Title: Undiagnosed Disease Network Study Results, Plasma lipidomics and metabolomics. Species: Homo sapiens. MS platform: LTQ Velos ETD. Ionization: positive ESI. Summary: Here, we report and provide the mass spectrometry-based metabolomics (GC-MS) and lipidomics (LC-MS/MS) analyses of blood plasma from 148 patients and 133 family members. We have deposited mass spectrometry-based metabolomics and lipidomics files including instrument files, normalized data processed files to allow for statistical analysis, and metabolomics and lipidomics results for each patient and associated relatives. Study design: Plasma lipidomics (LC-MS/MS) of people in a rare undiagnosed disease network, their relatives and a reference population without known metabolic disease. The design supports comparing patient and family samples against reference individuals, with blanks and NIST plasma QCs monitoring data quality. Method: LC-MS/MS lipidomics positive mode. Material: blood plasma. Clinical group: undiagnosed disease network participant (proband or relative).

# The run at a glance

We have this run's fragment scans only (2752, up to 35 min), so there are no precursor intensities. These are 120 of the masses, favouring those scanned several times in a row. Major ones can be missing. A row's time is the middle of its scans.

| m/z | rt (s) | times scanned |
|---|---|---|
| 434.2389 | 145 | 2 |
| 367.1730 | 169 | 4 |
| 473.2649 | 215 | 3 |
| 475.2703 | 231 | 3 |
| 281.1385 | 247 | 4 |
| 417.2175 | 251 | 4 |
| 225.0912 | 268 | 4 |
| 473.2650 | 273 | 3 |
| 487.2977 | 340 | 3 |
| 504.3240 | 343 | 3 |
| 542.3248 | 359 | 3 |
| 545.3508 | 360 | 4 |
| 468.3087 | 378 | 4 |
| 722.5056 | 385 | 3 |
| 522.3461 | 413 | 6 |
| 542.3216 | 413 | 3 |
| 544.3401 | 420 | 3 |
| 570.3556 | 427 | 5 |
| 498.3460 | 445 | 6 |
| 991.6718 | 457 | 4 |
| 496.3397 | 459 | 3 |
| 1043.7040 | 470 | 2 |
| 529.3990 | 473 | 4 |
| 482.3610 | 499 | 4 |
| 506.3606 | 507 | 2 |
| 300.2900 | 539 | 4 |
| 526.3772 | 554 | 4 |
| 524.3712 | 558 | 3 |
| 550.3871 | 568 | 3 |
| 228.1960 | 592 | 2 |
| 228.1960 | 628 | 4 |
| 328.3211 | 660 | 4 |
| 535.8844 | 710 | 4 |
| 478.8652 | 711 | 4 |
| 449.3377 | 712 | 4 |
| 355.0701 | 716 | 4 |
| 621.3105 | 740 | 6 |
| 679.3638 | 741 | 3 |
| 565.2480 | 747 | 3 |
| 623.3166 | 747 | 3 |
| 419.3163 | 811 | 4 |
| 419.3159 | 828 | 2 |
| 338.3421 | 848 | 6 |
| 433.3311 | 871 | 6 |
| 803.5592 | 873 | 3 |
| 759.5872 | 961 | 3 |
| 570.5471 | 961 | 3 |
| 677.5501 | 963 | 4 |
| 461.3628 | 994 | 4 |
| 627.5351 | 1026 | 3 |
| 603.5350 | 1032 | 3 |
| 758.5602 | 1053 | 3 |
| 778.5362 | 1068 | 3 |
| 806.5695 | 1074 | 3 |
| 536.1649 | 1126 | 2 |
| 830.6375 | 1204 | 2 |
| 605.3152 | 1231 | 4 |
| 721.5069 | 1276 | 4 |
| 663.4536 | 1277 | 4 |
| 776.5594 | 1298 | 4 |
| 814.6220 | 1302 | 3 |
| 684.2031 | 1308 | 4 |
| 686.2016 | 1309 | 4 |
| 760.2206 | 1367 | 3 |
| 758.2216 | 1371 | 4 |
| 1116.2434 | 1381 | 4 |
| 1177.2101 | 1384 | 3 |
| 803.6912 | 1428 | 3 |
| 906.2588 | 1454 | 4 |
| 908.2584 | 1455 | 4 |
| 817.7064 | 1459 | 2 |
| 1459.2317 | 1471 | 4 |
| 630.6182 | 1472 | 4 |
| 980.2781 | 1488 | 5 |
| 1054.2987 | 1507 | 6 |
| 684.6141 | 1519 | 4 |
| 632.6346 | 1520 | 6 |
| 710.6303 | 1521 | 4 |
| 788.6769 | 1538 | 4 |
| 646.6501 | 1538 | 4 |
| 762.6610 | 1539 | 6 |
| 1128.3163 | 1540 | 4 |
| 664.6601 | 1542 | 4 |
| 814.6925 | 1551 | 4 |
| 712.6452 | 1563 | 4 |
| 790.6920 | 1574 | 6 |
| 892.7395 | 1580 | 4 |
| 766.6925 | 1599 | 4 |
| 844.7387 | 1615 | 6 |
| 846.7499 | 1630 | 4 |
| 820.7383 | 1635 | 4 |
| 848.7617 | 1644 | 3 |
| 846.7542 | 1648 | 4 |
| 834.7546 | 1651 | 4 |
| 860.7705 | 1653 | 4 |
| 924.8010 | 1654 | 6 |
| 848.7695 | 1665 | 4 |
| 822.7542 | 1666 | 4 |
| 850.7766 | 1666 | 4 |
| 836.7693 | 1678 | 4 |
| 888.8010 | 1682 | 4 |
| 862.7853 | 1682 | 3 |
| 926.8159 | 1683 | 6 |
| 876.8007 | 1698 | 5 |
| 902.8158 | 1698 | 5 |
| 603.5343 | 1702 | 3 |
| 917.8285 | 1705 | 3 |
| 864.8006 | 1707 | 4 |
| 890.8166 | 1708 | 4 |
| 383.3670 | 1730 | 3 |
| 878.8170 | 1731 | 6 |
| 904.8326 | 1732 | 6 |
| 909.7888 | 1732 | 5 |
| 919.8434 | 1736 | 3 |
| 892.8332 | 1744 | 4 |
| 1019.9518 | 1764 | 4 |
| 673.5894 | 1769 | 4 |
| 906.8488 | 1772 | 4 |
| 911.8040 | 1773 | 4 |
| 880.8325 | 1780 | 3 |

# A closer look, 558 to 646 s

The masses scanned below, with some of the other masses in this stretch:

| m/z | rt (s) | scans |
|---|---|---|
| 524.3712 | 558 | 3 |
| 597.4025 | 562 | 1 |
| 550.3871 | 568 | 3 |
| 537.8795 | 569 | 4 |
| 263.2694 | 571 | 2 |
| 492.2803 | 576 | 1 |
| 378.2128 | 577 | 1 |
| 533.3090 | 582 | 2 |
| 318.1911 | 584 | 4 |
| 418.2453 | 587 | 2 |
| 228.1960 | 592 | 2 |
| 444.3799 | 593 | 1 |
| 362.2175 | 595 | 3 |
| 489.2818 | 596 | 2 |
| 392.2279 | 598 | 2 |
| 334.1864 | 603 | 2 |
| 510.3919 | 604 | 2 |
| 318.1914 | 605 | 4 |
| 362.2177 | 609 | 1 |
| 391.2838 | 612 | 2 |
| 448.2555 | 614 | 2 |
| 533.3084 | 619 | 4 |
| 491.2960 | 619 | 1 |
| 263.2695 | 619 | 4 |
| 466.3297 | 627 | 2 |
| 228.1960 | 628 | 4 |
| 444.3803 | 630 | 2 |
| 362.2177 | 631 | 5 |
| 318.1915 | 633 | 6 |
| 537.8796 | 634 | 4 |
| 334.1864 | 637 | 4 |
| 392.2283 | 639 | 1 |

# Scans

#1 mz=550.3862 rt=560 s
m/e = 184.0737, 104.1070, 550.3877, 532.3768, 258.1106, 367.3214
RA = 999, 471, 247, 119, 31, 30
Level 3: LPC 20:1 | C28H56NO7P | [M+H]+. The chain is known only by its carbons and double bonds.
Peaks: 550.3877 = C28H57NO7P+ (precursor); 532.3768 = C28H55NO6P+; 184.0737 = C5H15NO4P+; 104.1070 = C5H14NO+

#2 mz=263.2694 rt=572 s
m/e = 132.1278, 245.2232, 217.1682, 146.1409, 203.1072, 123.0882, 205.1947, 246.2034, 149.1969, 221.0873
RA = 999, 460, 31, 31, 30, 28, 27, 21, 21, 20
Ion formula probably C14H35N2O2+. This scan alone may not settle the call. Much of the strong signal is not assigned to this ion.

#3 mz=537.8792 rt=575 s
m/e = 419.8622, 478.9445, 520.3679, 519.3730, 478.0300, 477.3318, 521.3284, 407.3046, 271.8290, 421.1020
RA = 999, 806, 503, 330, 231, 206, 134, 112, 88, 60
Reads as inorganic or metal-containing ion. This scan alone may not settle the call. Confidence 0.78.

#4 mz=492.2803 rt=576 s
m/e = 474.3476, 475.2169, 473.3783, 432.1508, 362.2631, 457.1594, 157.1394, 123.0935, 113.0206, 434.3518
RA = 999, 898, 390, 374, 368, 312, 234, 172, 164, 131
Unknown.

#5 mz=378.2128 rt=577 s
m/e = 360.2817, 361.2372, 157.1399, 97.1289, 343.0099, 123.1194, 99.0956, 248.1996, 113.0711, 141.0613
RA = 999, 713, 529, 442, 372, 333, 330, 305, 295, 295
By mass alone: 113.0711 C5H9N2O+.

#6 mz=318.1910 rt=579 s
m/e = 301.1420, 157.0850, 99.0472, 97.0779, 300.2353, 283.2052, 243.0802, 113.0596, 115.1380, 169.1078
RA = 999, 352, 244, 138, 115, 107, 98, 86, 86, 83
Ion formula C15H28NO6+; adduct and structure open. This scan alone may not settle the call. Much of the strong signal is not assigned to this ion.

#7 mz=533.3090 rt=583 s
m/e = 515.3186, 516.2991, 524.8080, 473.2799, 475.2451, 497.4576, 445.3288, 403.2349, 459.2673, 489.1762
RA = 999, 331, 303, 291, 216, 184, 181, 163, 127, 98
Ion formula probably C28H46NaO8+.

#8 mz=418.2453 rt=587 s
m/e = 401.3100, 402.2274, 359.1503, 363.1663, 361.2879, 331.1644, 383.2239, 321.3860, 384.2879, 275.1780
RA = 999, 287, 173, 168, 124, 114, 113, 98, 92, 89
Ion formula probably C20H36NO8+. This scan alone may not settle the call. Much of the strong signal is not assigned to this ion.

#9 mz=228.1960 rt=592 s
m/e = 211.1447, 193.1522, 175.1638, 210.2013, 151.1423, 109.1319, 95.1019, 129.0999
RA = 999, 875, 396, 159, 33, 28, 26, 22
Ion formula probably C13H26NO2+. This scan alone may not settle the call. Much of the strong signal is not assigned to this ion.

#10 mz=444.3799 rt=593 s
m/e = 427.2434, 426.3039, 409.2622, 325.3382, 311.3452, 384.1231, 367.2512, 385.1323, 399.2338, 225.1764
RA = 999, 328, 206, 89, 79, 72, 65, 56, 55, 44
Reads as siloxane background ion. This scan alone may not settle the call. Confidence 0.93.

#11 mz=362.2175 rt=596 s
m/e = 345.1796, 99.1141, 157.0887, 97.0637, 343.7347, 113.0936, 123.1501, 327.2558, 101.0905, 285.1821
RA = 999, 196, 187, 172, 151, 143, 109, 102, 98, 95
Ion formula C17H32NO7+; adduct and structure open. This scan alone may not settle the call.

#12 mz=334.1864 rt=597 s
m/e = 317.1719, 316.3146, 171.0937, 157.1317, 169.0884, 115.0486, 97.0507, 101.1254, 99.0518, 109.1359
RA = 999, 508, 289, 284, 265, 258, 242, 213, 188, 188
Ion formula C15H28NO7+; adduct and structure open. This scan alone may not settle the call.

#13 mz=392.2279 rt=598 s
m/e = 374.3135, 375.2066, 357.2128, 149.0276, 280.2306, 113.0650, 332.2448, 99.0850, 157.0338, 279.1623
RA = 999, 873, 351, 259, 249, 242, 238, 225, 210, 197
No confident match or formula.

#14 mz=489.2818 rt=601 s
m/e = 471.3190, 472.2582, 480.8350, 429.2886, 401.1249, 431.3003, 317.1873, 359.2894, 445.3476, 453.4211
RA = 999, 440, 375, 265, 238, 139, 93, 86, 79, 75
Ion formula probably C26H42NaO7+. This scan alone may not settle the call.

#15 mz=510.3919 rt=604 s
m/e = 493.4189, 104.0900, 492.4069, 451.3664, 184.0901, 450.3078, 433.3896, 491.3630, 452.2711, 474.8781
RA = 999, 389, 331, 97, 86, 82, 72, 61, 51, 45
Ion formula probably C26H57NO6P+.

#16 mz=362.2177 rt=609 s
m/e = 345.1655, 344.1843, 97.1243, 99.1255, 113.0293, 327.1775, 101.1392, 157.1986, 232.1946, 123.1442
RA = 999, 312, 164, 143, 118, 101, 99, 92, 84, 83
Ion formula C17H32NO7+; adduct and structure open. This scan alone may not settle the call.

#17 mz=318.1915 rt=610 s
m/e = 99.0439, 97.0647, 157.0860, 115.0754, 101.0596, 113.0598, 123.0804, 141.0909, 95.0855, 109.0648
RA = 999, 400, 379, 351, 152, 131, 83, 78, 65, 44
C15H28NO6+; most likely C15H24O6 as [M+NH4]+. No structure assigned. Confidence 0.88.
Peaks: 157.0860 = C8H13O3+; 141.0909 = C8H13O2+; 123.0804 = C8H11O+; 115.0754 = C6H11O2+; 113.0598 = C6H9O2+; 109.0648 = C7H9O+; 101.0596 = C5H9O2+; 99.0439 = C5H7O2+; 97.0647 = C6H9O+; 95.0855 = C7H11+
Ranked candidates for C15H24O6 [M+NH4]+: 0.11 CC=COC1C(C2COC(C)(C)O2)OC2OC(C)(C)OC21; 0.89 something else

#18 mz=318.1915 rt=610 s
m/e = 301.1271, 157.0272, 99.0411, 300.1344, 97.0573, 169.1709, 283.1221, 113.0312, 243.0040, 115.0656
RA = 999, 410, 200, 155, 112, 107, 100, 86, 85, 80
Ion formula C15H28NO6+; adduct and structure open. This scan alone may not settle the call. Much of the strong signal is not assigned to this ion.

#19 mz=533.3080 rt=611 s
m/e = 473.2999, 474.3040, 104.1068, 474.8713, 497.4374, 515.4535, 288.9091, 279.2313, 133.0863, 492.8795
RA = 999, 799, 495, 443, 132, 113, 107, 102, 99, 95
Ion formula probably C28H46NaO8+. This scan alone may not settle the call. Much of the strong signal is not assigned to this ion.

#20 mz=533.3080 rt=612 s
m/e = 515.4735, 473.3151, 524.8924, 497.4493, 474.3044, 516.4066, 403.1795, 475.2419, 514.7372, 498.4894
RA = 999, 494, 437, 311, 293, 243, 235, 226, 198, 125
Ion formula probably C28H46NaO8+. This scan alone may not settle the call.

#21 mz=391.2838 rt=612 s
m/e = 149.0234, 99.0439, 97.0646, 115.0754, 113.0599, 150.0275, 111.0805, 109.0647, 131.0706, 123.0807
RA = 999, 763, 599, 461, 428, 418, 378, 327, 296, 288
Ion formula probably C24H39O4+. Confidence 0.71.
Peaks: 149.0234 = C8H5O3+; 131.0706 = C6H11O3+; 123.0807 = C8H11O+; 115.0754 = C6H11O2+; 113.0599 = C6H9O2+; 111.0805 = C7H11O+; 109.0647 = C7H9O+; 99.0439 = C5H7O2+; 97.0646 = C6H9O+

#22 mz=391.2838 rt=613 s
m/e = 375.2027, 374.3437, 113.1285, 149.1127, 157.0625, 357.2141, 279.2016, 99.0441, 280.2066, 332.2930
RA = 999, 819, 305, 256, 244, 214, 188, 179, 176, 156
Ion formula probably C24H39O4+. This scan alone may not settle the call.

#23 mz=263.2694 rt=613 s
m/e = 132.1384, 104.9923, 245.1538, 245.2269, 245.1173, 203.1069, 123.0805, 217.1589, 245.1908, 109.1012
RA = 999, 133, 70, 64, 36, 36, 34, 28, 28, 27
Ion formula probably C14H35N2O2+. Confidence 0.74.
Peaks: 132.1384 = C7H18NO+

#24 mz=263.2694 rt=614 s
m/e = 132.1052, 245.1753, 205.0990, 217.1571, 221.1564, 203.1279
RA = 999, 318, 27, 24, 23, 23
Ion formula probably C14H35N2O2+. This scan alone may not settle the call. Much of the strong signal is not assigned to this ion.

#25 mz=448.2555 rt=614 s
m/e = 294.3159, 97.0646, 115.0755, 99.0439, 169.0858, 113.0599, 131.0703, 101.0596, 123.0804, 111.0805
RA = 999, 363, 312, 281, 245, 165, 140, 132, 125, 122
By mass alone: 131.0703 C6H11O3+, 123.0804 C8H11O+, 115.0755 C6H11O2+, 113.0599 C6H9O2+, 111.0805 C7H11O+, 101.0596 C5H9O2+. Ranked ion formulas (unconfirmed): C22H42NO4S2+ 0.09.

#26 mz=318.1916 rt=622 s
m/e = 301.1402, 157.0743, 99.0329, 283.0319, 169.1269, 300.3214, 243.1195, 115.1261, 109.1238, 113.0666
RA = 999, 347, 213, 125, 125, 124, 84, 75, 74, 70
Ion formula C15H28NO6+; adduct and structure open. This scan alone may not settle the call. Much of the strong signal is not assigned to this ion.

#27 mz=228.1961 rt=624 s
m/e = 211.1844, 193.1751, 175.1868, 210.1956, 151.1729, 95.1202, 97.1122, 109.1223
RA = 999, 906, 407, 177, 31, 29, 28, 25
Ion formula probably C13H26NO2+. This scan alone may not settle the call. Much of the strong signal is not assigned to this ion.

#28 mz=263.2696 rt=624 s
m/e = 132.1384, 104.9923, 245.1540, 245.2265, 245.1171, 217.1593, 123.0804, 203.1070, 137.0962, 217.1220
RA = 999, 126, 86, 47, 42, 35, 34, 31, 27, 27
Ion formula probably C14H35N2O2+. Confidence 0.74.
Peaks: 132.1384 = C7H18NO+

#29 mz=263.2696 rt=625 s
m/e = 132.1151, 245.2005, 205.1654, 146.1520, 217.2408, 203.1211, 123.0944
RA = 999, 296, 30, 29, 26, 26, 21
Ion formula probably C14H35N2O2+. This scan alone may not settle the call. Confidence 0.73.

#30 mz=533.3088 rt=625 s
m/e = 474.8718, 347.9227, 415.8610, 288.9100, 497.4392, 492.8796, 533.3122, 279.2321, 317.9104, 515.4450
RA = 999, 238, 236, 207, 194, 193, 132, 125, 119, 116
No annotation.

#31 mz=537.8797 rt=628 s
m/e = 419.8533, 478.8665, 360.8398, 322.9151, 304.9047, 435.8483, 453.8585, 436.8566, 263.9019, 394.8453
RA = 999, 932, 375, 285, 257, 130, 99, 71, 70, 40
Reads as inorganic or metal-containing ion. Confidence 0.80.

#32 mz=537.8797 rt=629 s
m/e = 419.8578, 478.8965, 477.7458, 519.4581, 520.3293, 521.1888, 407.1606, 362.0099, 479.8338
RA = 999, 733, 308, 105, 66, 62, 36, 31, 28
Reads as inorganic or metal-containing ion. This scan alone may not settle the call. Confidence 0.78.

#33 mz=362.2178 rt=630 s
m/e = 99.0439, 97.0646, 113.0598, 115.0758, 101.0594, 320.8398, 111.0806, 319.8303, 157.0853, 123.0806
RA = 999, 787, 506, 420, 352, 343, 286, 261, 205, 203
C17H32NO7+; most likely C17H28O7 as [M+NH4]+. No structure assigned. This scan alone may not settle the call. Confidence 0.75.
Peaks: 157.0853 = C8H13O3+; 123.0806 = C8H11O+; 115.0758 = C6H11O2+; 113.0598 = C6H9O2+; 111.0806 = C7H11O+; 101.0594 = C5H9O2+; 99.0439 = C5H7O2+; 97.0646 = C6H9O+

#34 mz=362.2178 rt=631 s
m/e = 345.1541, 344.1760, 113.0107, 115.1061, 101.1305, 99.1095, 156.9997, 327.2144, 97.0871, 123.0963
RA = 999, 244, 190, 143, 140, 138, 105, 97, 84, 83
Ion formula C17H32NO7+; adduct and structure open. This scan alone may not settle the call.

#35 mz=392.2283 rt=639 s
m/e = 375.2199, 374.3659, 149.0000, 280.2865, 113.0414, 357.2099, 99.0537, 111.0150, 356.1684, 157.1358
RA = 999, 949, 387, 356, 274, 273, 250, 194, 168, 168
Ion formula probably C18H34NO8+. This scan alone may not settle the call.

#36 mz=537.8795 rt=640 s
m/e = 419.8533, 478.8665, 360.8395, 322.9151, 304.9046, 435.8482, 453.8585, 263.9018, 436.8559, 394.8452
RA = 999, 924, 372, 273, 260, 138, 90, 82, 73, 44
Reads as inorganic or metal-containing ion. Confidence 0.80.

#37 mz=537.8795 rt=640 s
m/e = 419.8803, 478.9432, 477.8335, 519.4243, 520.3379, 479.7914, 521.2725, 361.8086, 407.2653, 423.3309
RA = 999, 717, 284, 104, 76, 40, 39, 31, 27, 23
Reads as inorganic or metal-containing ion. Confidence 0.80.

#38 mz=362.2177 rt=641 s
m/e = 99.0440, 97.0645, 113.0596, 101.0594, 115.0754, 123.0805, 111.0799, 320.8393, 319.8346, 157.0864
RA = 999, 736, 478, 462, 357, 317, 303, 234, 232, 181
C17H32NO7+; most likely C17H28O7 as [M+NH4]+. No structure assigned. Confidence 0.77.
Peaks: 157.0864 = C8H13O3+; 123.0805 = C8H11O+; 115.0754 = C6H11O2+; 113.0596 = C6H9O2+; 111.0799 = C7H11O+; 101.0594 = C5H9O2+; 99.0440 = C5H7O2+; 97.0645 = C6H9O+

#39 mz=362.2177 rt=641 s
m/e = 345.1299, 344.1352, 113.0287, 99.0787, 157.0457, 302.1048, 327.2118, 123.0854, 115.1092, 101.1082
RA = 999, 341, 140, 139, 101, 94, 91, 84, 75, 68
By mass alone: 101.1082 C5H13N2+.

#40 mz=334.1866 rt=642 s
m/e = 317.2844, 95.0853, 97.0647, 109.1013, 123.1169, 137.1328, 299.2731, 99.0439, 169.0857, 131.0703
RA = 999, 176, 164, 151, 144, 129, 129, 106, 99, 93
Ion formula probably C15H28NO7+. This spectrum alone may not be enough to confirm it.

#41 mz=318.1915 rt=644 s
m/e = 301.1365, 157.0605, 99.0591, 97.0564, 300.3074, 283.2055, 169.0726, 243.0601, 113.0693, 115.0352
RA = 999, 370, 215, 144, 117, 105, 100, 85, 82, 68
Ion formula C15H28NO6+; adduct and structure open. This scan alone may not settle the call. Much of the strong signal is not assigned to this ion.

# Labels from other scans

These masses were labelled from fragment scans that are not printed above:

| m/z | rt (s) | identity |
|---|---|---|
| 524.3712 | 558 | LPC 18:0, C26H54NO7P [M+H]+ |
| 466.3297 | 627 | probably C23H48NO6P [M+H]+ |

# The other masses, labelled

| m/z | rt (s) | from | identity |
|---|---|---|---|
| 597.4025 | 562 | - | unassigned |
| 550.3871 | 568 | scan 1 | LPC 20:1, C28H56NO7P [M+H]+ |
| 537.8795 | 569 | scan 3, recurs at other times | probably an inorganic or metal-containing ion (perhaps background, or a peak's tail) |
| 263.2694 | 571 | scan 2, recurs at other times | tentatively C14H35N2O2+ (the spectrum may be mixed) (perhaps background, or a peak's tail) |
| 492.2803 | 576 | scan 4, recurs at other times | unassigned (perhaps background, or a peak's tail) |
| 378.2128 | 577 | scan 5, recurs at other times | unassigned (perhaps background, or a peak's tail) |
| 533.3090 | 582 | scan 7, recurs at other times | tentatively C28H46NaO8+ (perhaps background, or a peak's tail) |
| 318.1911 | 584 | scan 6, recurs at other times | probably C15H28NO6+ (the spectrum may be mixed) (perhaps background, or a peak's tail) |
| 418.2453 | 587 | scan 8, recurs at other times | tentatively C20H36NO8+ (the spectrum may be mixed) (perhaps background, or a peak's tail) |
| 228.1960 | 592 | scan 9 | tentatively C13H26NO2+ (the spectrum may be mixed) |
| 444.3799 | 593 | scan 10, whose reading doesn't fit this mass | unassigned |
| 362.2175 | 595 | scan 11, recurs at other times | probably C17H32NO7+ (perhaps background, or a peak's tail) |
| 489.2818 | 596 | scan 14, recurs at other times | tentatively C26H42NaO7+ (perhaps background, or a peak's tail) |
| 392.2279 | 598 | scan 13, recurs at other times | unassigned (perhaps background, or a peak's tail) |
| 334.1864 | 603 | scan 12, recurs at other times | probably C15H28NO7+ (perhaps background, or a peak's tail) |
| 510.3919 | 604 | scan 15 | tentatively C26H57NO6P+ |
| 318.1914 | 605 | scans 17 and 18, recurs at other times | probably C15H24O6 [M+NH4]+ (perhaps background, or a peak's tail) |
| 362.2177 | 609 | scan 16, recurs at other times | probably C17H32NO7+ (perhaps background, or a peak's tail) |
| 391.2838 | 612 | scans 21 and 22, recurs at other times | tentatively C24H39O4+ (perhaps background, or a peak's tail) |
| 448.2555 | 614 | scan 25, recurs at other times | unassigned (perhaps background, or a peak's tail) |
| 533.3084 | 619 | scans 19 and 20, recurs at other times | tentatively C28H46NaO8+ (the spectrum may be mixed) (perhaps background, or a peak's tail) |
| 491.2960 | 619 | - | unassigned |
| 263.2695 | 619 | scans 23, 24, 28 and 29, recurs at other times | tentatively C14H35N2O2+ (perhaps background, or a peak's tail) |
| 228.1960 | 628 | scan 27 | tentatively C13H26NO2+ (the spectrum may be mixed) |
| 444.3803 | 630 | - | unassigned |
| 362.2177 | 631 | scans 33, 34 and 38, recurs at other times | probably C17H28O7 [M+NH4]+ (perhaps background, or a peak's tail) |
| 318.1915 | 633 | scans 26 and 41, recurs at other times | probably C15H28NO6+ (the spectrum may be mixed) (perhaps background, or a peak's tail) |
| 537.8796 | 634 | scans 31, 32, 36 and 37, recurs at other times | probably an inorganic or metal-containing ion (perhaps background, or a peak's tail) |
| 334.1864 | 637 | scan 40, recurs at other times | tentatively C15H28NO7+ (perhaps background, or a peak's tail) |
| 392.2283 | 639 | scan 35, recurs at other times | tentatively C18H34NO8+ (perhaps background, or a peak's tail) |